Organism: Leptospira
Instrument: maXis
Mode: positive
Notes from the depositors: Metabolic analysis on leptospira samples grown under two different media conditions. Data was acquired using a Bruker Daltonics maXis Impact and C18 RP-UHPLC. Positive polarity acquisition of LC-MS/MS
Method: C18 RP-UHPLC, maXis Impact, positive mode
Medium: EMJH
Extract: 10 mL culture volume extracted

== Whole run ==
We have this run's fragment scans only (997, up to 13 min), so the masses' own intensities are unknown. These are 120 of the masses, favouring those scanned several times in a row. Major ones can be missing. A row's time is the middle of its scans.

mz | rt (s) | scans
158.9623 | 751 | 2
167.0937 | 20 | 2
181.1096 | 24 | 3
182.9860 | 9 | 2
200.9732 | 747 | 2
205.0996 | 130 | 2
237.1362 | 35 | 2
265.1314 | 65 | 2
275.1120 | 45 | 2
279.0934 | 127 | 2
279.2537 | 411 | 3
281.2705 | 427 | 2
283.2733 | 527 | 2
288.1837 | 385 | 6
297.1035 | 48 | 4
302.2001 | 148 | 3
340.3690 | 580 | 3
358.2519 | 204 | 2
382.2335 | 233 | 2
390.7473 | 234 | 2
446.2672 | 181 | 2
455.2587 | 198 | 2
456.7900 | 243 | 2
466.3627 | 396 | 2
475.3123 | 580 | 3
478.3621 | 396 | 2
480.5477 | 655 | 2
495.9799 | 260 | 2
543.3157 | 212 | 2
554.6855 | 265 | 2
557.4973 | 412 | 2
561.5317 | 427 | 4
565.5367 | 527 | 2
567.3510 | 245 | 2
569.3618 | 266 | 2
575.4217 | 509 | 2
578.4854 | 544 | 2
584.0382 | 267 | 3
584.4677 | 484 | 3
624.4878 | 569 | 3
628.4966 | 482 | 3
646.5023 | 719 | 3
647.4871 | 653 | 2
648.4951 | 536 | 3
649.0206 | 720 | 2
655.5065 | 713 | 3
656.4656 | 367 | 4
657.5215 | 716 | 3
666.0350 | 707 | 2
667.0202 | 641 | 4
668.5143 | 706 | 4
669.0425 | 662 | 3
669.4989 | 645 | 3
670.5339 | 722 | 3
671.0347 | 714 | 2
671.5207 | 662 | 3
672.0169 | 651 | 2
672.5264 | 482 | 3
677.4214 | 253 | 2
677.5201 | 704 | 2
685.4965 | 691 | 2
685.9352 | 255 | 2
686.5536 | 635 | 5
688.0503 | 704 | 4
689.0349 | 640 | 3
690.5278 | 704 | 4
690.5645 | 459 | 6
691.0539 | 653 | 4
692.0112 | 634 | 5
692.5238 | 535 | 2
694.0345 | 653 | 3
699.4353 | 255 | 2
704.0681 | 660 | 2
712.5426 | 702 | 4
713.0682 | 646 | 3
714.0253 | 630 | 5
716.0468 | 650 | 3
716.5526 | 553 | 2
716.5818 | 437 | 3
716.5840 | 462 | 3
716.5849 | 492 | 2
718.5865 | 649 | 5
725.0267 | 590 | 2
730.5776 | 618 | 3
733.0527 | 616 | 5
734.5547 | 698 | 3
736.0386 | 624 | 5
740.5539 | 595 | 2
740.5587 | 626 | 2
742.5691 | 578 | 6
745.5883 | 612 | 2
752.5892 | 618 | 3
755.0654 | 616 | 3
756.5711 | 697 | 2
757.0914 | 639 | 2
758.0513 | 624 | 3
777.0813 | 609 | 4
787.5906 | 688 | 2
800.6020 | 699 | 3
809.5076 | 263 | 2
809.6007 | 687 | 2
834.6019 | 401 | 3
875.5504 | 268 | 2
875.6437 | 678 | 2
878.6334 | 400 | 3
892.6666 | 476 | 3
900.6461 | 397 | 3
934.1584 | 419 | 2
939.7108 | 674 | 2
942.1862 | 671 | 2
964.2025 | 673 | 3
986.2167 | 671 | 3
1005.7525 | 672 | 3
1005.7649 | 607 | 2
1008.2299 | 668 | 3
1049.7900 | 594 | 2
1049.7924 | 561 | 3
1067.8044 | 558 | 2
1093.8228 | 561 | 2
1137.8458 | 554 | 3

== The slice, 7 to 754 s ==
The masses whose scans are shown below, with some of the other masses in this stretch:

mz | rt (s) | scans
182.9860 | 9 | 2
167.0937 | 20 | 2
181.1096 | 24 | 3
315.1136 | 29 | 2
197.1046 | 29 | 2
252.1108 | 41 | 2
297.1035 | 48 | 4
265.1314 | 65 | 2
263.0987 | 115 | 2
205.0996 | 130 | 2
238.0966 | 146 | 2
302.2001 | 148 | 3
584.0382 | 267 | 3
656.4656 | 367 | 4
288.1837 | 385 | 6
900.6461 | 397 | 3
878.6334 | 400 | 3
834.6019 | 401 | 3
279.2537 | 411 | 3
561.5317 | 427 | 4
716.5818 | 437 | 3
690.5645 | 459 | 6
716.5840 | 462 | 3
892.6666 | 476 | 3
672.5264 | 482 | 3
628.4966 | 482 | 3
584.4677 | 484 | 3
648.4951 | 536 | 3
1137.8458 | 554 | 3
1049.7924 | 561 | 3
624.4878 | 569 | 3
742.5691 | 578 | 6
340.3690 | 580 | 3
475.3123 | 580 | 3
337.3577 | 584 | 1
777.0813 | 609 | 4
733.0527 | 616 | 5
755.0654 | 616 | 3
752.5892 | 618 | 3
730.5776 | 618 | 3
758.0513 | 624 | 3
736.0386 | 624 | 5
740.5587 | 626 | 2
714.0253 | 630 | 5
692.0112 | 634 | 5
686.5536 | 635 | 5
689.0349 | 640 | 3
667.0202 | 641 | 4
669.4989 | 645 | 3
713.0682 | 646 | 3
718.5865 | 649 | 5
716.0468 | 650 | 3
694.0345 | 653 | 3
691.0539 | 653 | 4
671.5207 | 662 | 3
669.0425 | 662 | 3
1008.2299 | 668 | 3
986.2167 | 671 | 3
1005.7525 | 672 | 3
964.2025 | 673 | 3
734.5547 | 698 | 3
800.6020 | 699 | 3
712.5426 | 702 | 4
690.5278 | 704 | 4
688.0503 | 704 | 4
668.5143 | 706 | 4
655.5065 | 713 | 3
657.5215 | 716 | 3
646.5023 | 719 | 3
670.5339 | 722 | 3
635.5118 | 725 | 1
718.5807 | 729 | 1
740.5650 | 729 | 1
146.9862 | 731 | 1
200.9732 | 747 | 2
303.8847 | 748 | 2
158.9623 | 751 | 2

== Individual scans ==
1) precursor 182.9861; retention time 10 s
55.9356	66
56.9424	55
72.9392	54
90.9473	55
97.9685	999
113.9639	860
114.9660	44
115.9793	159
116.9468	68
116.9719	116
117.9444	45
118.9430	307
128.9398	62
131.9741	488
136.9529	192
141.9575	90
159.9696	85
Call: Reads as inorganic or metal-containing ion.

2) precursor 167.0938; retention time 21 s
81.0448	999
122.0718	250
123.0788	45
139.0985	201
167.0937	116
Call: Tentatively 4-amino-5-formamidomethyl-2-methylpyrimidine, Cc1ncc(CNC=O)c(N)n1 (C7H10N4O, [M+H]+). Class: Diazines.
Ranked candidates for C7H10N4O [M+H]+: 4-amino-5-formamidomethyl-2-methylpyrimidine, Cc1ncc(CNC=O)c(N)n1, p=0.65 | not listed, p=0.35
Annotated peaks: 81.0448 = C4H5N2+ (C3H6N2O lost) | 122.0718 = C6H8N3+ (CH3NO lost) | 139.0985 = C6H11N4+ (CO lost) | 167.0937 = C7H11N4O+ (precursor)

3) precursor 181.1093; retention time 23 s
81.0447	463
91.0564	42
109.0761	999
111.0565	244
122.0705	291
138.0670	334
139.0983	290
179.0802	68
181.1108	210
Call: Tentatively N-[(4-amino-2-methylpyrimidin-5-yl)methyl]acetamide, CC(=O)NCc1cnc(C)nc1N (C8H12N4O, [M+H]+). Class: Diazines.
Ranked candidates for C8H12N4O [M+H]+: N-[(4-amino-2-methylpyrimidin-5-yl)methyl]acetamide, CC(=O)NCc1cnc(C)nc1N, p=0.52 | not listed, p=0.48
Annotated peaks: 81.0447 = C4H5N2+ (C4H8N2O lost) | 109.0761 = C6H9N2+ (C2H4N2O lost) | 111.0565 = C5H7N2O+ (C3H6N2 lost) | 122.0705 = C6H8N3+ (C2H5NO lost) | 138.0670 = C6H8N3O+ (C2H5N lost) | 139.0983 = C6H11N4+ (C2H2O lost) | 181.1108 = C8H13N4O+ (precursor)

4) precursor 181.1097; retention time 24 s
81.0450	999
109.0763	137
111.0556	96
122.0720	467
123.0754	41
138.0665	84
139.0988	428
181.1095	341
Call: Tentatively N-[(4-amino-2-methylpyrimidin-5-yl)methyl]acetamide, CC(=O)NCc1cnc(C)nc1N (C8H12N4O, [M+H]+). Class: Diazines.
Ranked candidates for C8H12N4O [M+H]+: N-[(4-amino-2-methylpyrimidin-5-yl)methyl]acetamide, CC(=O)NCc1cnc(C)nc1N, p=0.57 | not listed, p=0.43
Annotated peaks: 81.0450 = C4H5N2+ (C4H8N2O lost) | 109.0763 = C6H9N2+ (C2H4N2O lost) | 111.0556 = C5H7N2O+ (C3H6N2 lost) | 122.0720 = C6H8N3+ (C2H5NO lost) | 138.0665 = C6H8N3O+ (C2H5N lost) | 139.0988 = C6H11N4+ (C2H2O lost) | 181.1095 = C8H13N4O+ (precursor)

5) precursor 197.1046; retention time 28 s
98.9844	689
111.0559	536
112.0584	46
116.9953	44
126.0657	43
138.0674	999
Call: Tentative composition C8H13N4O2+.
Annotated peaks: 111.0559 = C5H7N2O+ (C3H6N2O lost) | 126.0657 = C5H8N3O+ (C3H5NO lost) | 138.0674 = C6H8N3O+ (C2H5NO lost)

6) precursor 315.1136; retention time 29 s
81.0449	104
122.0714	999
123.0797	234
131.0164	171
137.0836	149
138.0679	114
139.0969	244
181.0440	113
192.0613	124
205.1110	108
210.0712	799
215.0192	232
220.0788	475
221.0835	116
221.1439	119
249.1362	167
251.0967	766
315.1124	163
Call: Tentative composition C12H19N4O4S+.
Ranked candidates for C12H18N4O4S [M+H]+: CC(=C(CCO)S(=O)O)N(C=O)Cc1cnc(C)nc1N, p=0.12 | not listed, p=0.88
Annotated peaks: 81.0449 = C4H5N2+ | 122.0714 = C6H8N3+ (C6H11NO4S lost) | 123.0797 = C8H11O+ (C4H8N4O3S lost) | 131.0164 = C5H7O2S+ (C7H12N4O2 lost) | 139.0969 = C6H11N4+ (C6H8O4S lost) | 181.0440 = C8H9N2OS+ (C4H10N2O3 lost) | 210.0712 = C9H12N3OS+ (C3H7NO3 lost) | 249.1362 = C12H17N4O2+ (H2O2S lost) | 251.0967 = C11H15N4OS+ (CH2O2 + H2O lost) | 315.1124 = C12H19N4O4S+ (precursor)

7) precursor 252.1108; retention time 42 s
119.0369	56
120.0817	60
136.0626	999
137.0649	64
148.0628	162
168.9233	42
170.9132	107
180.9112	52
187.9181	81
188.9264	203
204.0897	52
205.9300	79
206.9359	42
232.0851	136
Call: Likely formula C10H13N5O3 ([M+H]+, ion C10H14N5O3+).
Ranked candidates for C10H13N5O3 [M+H]+: cordycepin, Nc1ncnc2c1ncn2C1OC(CO)CC1O, p=0.07 | 5'-deoxyadenosine, CC1OC(n2cnc3c(N)ncnc32)C(O)C1O, p=0.04 | not listed, p=0.89
Annotated peaks: 120.0817 = C8H10N+ (C2H4N4O3 lost) | 136.0626 = C5H6N5+ (C5H8O3 lost) | 148.0628 = C6H6N5+ (C4H8O3 lost) | 204.0897 = C9H10N5O+ (CH4O2 lost)

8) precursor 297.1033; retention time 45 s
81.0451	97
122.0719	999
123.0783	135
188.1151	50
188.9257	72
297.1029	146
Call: Tentative composition C12H17N4O3S+.
Annotated peaks: 81.0451 = C4H5N2+ | 122.0719 = C6H8N3+ (C6H9NO3S lost) | 123.0783 = C3H11N2O3+ (C9H6N2S lost) | 297.1029 = C12H17N4O3S+ (precursor)

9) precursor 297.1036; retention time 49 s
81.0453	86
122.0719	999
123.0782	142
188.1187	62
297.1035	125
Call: Tentative composition C12H17N4O3S+.
Annotated peaks: 81.0453 = C4H5N2+ | 122.0719 = C6H8N3+ (C6H9NO3S lost) | 188.1187 = C11H14N3+ (CH3NO3S lost) | 297.1035 = C12H17N4O3S+ (precursor)

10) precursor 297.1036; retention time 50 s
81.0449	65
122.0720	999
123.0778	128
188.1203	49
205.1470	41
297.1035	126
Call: Tentative composition C12H17N4O3S+.
Annotated peaks: 81.0449 = C4H5N2+ | 122.0720 = C6H8N3+ (C6H9NO3S lost) | 188.1203 = C11H14N3+ (CH3NO3S lost) | 205.1470 = C11H17N4+ (CO3S lost) | 297.1035 = C12H17N4O3S+ (precursor)

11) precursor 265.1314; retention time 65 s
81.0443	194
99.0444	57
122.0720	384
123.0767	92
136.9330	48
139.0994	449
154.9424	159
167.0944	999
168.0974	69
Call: Likely formula C12H16N4O3 ([M+H]+, ion C12H17N4O3+).
Annotated peaks: 81.0443 = C4H5N2+ (C8H12N2O3 lost) | 99.0444 = C5H7O2+ (C7H10N4O lost) | 122.0720 = C6H8N3+ (C6H9NO3 lost)

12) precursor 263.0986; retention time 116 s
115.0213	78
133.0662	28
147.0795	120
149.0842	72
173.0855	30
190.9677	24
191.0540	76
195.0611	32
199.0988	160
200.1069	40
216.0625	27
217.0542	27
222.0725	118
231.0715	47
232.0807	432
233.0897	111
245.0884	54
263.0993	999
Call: [M+H]+ of C12H14N4OS, probably Thiochrome, CC1=C(CCO)SC2=Nc3nc(C)ncc3CN21. Class: Diazines.
Ranked candidates for C12H14N4OS [M+H]+: Thiochrome, CC1=C(CCO)SC2=Nc3nc(C)ncc3CN21, p=0.75 | not listed, p=0.25
Annotated peaks: 115.0213 = C5H7OS+ (C7H8N4 lost) | 133.0662 = C9H9O+ (C3H6N4S lost) | 195.0611 = C9H11N2OS+ (C3H4N2 lost) | 199.0988 = C11H11N4+ (CH4OS lost) | 217.0542 = C10H9N4S+ (C2H6O lost) | 222.0725 = C10H12N3OS+ (C2H3N lost) | 231.0715 = C11H11N4S+ (CH4O lost) | 245.0884 = C12H13N4S+ (H2O lost) | 263.0993 = C12H15N4OS+ (precursor)

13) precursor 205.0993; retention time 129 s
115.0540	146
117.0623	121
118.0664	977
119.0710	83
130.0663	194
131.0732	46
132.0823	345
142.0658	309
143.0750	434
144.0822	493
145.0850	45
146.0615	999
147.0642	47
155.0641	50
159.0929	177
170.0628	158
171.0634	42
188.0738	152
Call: [M+H]+ of C11H12N2O2, probably Tryptophan, NC(Cc1c[nH]c2ccccc12)C(=O)O. Class: Indoles and derivatives.
Ranked candidates for C11H12N2O2 [M+H]+: Tryptophan, NC(Cc1c[nH]c2ccccc12)C(=O)O, p=0.72 | not listed, p=0.28
Annotated peaks: 115.0540 = C9H7+ (C2H6N2O2 lost) | 118.0664 = C8H8N+ (C3H5NO2 lost) | 130.0663 = C9H8N+ indolylmethyl (quinolinium) | 132.0823 = C9H10N+ (C2H3NO2 lost) | 142.0658 = C10H8N+ (CH5NO2 lost) | 144.0822 = C10H10N+ (CH3NO2 lost) | 146.0615 = C9H8NO+ (C2H5NO lost) | 159.0929 = C10H11N2+ tryptophan immonium

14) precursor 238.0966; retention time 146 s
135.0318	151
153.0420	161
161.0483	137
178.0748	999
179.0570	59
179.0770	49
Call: Likely formula C9H11N5O3 ([M+H]+, ion C9H12N5O3+).

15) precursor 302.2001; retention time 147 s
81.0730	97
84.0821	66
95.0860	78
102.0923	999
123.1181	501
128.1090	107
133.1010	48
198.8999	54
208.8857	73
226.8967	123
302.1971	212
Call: Tentative composition C15H28NO5+. A better scan would help confirm this.
Ranked candidates for C15H27NO5 [M+H]+: CC1(C)CC(OC(=O)CCC(=O)O)CC(C)(C)N1CCO, p=0.40 | CC1(C)CC(O)CC(C)(C)N1CCOC(=O)CCC(=O)O, p=0.03 | not listed, p=0.57
Annotated peaks: 84.0821 = C5H10N+ | 95.0860 = C7H11+ | 102.0923 = C5H12NO+ | 123.1181 = C9H15+ (C6H13NO5 lost) | 128.1090 = C7H14NO+ (C8H14O4 lost) | 302.1971 = C15H28NO5+ (precursor)

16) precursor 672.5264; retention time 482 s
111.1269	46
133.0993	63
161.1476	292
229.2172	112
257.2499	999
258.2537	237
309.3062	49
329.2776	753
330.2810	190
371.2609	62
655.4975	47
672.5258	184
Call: Tentative composition C34H74NO11+. A better scan would help confirm this.

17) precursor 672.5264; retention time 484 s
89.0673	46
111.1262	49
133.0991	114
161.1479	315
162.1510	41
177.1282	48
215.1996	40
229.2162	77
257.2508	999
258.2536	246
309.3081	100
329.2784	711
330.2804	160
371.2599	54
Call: Tentative composition C34H74NO11+. A better scan would help confirm this.

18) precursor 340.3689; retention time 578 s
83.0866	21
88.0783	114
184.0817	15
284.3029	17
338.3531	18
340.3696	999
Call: Tentative composition C21H46N3+.

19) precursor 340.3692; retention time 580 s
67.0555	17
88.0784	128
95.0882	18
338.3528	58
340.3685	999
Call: Tentative composition C21H46N3+.

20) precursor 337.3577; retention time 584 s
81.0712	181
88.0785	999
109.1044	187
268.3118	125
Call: Tentative composition C22H45N2+. Much of the strong signal is not assigned to this ion.

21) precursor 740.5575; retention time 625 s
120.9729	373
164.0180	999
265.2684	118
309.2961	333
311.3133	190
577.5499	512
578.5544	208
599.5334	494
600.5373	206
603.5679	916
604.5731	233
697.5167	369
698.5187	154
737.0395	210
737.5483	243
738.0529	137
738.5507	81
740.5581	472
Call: Tentative composition C40H80NNaO7P+.
Annotated peaks: 697.5167 = C38H75NaO7P+ (C2H5N lost)

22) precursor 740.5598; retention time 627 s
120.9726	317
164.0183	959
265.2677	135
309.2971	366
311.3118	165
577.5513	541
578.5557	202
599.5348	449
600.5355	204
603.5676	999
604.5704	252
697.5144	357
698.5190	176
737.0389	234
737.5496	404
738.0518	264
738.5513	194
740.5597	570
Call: Likely the lipid PE O-35:1 (C40H80NO7P, [M+Na]+).
Annotated peaks: 599.5348 = C38H72NaO3+ (C2H8NO4P lost) | 697.5144 = C38H75NaO7P+ (C2H5N lost) | 740.5597 = C40H80NNaO7P+ (precursor)

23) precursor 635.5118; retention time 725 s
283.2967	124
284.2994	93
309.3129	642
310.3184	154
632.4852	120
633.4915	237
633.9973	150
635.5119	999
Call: A weak lead: CerP 34:1;O2, C34H68NO6P, [M+NH4]+.
Annotated peaks: 283.2967 = C19H39O+ | 309.3129 = C21H41O+ | 635.5119 = C34H72N2O6P+ (precursor)

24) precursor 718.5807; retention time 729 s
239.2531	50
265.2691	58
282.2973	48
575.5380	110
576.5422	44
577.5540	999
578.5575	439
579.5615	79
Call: Tentative composition C40H81NO7P+. Another ion of the same compound would help confirm this.
Annotated peaks: 577.5540 = C38H73O3+ (C2H8NO4P lost)

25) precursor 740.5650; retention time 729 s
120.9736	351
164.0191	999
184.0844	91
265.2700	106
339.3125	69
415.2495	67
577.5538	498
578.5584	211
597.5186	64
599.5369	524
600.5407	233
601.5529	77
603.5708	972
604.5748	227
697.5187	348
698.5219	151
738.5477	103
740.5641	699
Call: Tentative composition C40H80NNaO7P+.
Annotated peaks: 599.5369 = C38H72NaO3+ (C2H8NO4P lost) | 601.5529 = C38H74NaO3+ (C2H6NO4P lost) | 603.5708 = C38H76NaO3+ (C2H4NO4P lost) | 697.5187 = C38H75NaO7P+ (C2H5N lost) | 740.5641 = C40H80NNaO7P+ (precursor)

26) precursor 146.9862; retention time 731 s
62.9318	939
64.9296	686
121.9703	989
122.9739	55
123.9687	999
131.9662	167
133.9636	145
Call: Reads as inorganic or metal-containing ion.

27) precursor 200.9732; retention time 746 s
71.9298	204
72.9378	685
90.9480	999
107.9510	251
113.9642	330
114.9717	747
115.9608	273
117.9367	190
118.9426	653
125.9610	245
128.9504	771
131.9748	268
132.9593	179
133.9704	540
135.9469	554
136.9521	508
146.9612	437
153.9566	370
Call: Reads as inorganic or metal-containing ion.

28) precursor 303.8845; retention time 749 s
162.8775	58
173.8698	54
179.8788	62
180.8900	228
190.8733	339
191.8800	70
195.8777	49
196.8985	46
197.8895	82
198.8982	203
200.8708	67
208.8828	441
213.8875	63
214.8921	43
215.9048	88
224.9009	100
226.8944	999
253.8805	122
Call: Reads as inorganic or metal-containing ion.

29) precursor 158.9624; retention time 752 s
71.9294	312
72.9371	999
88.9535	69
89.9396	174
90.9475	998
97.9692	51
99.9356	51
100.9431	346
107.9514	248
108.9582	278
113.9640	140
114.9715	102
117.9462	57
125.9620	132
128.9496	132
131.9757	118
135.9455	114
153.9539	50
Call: Reads as salt cluster ion.

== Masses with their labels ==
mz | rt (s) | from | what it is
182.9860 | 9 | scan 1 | probably an inorganic or metal-containing ion
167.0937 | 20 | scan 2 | tentatively 4-amino-5-formamidomethyl-2-methylpyrimidine, C7H10N4O [M+H]+
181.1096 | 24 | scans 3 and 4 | tentatively N-[(4-amino-2-methylpyrimidin-5-yl)methyl]acetamide, C8H12N4O [M+H]+
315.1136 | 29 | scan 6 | tentatively C12H19N4O4S+
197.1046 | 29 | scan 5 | tentatively C8H13N4O2+
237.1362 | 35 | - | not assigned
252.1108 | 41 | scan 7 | probably C10H13N5O3 [M+H]+
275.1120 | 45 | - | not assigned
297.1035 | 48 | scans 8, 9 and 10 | tentatively C12H17N4O3S+
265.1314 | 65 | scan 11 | probably C12H16N4O3 [M+H]+
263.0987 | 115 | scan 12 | likely Thiochrome, C12H14N4OS [M+H]+
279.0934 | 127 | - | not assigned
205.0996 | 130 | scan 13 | likely Tryptophan, C11H12N2O2 [M+H]+
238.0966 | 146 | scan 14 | probably C9H11N5O3 [M+H]+
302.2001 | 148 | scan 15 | tentatively C15H28NO5+
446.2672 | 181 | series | likely an ethoxylated polymer, one of a series 44.026 Da apart in neutral mass
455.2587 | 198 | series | likely an ethoxylated polymer, one of a series 44.026 Da apart in neutral mass
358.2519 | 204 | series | likely an ethoxylated polymer, one of a series 44.026 Da apart in neutral mass
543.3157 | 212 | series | likely an ethoxylated polymer, one of a series 44.026 Da apart in neutral mass
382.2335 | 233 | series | likely an ethoxylated polymer, one of a series 44.026 Da apart in neutral mass
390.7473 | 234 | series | likely an ethoxylated polymer, one of a series 44.026 Da apart in neutral mass
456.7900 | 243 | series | likely an ethoxylated polymer, one of a series 44.026 Da apart in neutral mass
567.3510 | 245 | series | likely an ethoxylated polymer, one of a series 44.026 Da apart in neutral mass
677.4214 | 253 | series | likely an ethoxylated polymer, one of a series 44.026 Da apart in neutral mass
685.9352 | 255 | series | likely an ethoxylated polymer, one of a series 44.026 Da apart in neutral mass
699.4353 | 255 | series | likely an ethoxylated polymer, one of a series 44.026 Da apart in neutral mass
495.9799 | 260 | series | likely an ethoxylated polymer, one of a series 44.026 Da apart in neutral mass
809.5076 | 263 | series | likely an ethoxylated polymer, one of a series 44.026 Da apart in neutral mass
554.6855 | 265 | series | likely an ethoxylated polymer, one of a series 44.026 Da apart in neutral mass
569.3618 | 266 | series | likely an ethoxylated polymer, one of a series 44.026 Da apart in neutral mass
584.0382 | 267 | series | likely an ethoxylated polymer, one of a series 44.026 Da apart in neutral mass
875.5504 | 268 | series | likely an ethoxylated polymer, one of a series 44.026 Da apart in neutral mass
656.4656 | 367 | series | likely an ethoxylated polymer, one of a series 44.026 Da apart in neutral mass
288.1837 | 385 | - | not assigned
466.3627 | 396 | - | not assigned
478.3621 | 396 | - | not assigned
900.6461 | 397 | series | likely an ethoxylated polymer, one of a series 44.026 Da apart in neutral mass
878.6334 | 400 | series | likely an ethoxylated polymer, one of a series 44.026 Da apart in neutral mass
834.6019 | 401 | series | likely an ethoxylated polymer, one of a series 44.026 Da apart in neutral mass
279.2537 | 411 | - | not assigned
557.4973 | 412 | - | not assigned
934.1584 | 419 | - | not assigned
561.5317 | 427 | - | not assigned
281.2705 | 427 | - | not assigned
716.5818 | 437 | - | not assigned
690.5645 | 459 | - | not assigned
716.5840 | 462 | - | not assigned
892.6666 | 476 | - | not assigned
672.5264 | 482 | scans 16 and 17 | tentatively C34H74NO11+, in a PEG-type series, so probably a contaminant
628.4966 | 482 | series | likely an ethoxylated polymer, one of a series 44.026 Da apart in neutral mass
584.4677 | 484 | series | likely an ethoxylated polymer, one of a series 44.026 Da apart in neutral mass
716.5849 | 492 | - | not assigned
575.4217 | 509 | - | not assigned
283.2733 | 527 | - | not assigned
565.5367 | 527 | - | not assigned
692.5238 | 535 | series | likely an ethoxylated polymer, one of a series 44.026 Da apart in neutral mass
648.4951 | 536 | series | likely an ethoxylated polymer, one of a series 44.026 Da apart in neutral mass
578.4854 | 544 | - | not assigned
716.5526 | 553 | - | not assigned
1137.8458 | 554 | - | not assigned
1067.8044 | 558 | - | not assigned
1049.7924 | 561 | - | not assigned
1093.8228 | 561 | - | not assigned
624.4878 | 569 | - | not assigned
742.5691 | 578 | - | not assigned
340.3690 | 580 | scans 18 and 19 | tentatively C21H46N3+
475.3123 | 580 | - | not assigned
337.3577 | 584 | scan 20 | tentatively C22H45N2+ (the spectrum may be mixed)
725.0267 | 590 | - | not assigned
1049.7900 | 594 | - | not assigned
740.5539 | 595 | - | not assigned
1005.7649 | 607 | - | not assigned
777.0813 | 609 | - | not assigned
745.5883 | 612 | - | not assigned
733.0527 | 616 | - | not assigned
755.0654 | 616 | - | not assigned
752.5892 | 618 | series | likely an ethoxylated polymer, one of a series 44.026 Da apart in neutral mass
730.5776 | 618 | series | likely an ethoxylated polymer, one of a series 44.026 Da apart in neutral mass
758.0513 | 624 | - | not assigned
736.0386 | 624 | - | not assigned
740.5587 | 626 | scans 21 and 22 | likely PE O-35:1, C40H80NO7P [M+Na]+
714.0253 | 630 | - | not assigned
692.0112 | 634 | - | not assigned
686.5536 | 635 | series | likely an ethoxylated polymer, one of a series 44.026 Da apart in neutral mass
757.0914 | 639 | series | likely an ethoxylated polymer, one of a series 44.026 Da apart in neutral mass
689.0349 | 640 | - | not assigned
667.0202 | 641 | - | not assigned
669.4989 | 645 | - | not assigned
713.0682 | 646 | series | likely an ethoxylated polymer, one of a series 44.026 Da apart in neutral mass
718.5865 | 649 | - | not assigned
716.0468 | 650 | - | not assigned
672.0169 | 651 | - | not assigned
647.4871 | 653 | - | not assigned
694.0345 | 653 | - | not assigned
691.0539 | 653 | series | likely an ethoxylated polymer, one of a series 44.026 Da apart in neutral mass
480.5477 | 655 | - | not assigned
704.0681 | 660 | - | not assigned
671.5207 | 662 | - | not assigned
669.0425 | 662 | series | likely an ethoxylated polymer, one of a series 44.026 Da apart in neutral mass
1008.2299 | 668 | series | likely an ethoxylated polymer, one of a series 44.026 Da apart in neutral mass
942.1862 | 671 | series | likely an ethoxylated polymer, one of a series 44.026 Da apart in neutral mass
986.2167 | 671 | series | likely an ethoxylated polymer, one of a series 44.026 Da apart in neutral mass
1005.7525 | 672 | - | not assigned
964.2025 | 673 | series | likely an ethoxylated polymer, one of a series 44.026 Da apart in neutral mass
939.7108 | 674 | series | likely an ethoxylated polymer, one of a series 44.026 Da apart in neutral mass
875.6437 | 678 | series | likely an ethoxylated polymer, one of a series 44.026 Da apart in neutral mass
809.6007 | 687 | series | likely an ethoxylated polymer, one of a series 44.026 Da apart in neutral mass
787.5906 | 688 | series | likely an ethoxylated polymer, one of a series 44.026 Da apart in neutral mass
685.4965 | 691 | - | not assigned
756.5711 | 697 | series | likely an ethoxylated polymer, one of a series 44.026 Da apart in neutral mass
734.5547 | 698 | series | likely an ethoxylated polymer, one of a series 44.026 Da apart in neutral mass
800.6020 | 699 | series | likely an ethoxylated polymer, one of a series 44.026 Da apart in neutral mass
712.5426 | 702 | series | likely an ethoxylated polymer, one of a series 44.026 Da apart in neutral mass
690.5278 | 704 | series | likely an ethoxylated polymer, one of a series 44.026 Da apart in neutral mass
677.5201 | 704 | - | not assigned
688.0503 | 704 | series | likely an ethoxylated polymer, one of a series 44.026 Da apart in neutral mass
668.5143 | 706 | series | likely an ethoxylated polymer, one of a series 44.026 Da apart in neutral mass
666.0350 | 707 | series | likely an ethoxylated polymer, one of a series 44.026 Da apart in neutral mass
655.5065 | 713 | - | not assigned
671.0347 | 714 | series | likely an ethoxylated polymer, one of a series 44.026 Da apart in neutral mass
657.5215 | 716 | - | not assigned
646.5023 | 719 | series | likely an ethoxylated polymer, one of a series 44.026 Da apart in neutral mass
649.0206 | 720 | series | likely an ethoxylated polymer, one of a series 44.026 Da apart in neutral mass
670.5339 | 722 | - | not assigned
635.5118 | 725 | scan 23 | tentatively CerP 34:1;O2, C34H68NO6P [M+NH4]+
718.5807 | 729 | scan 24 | tentatively C40H81NO7P+
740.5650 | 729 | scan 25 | tentatively C40H80NNaO7P+
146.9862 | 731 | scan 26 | probably an inorganic or metal-containing ion
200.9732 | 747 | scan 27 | probably an inorganic or metal-containing ion
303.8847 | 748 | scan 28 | probably an inorganic or metal-containing ion
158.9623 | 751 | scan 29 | probably a salt cluster ion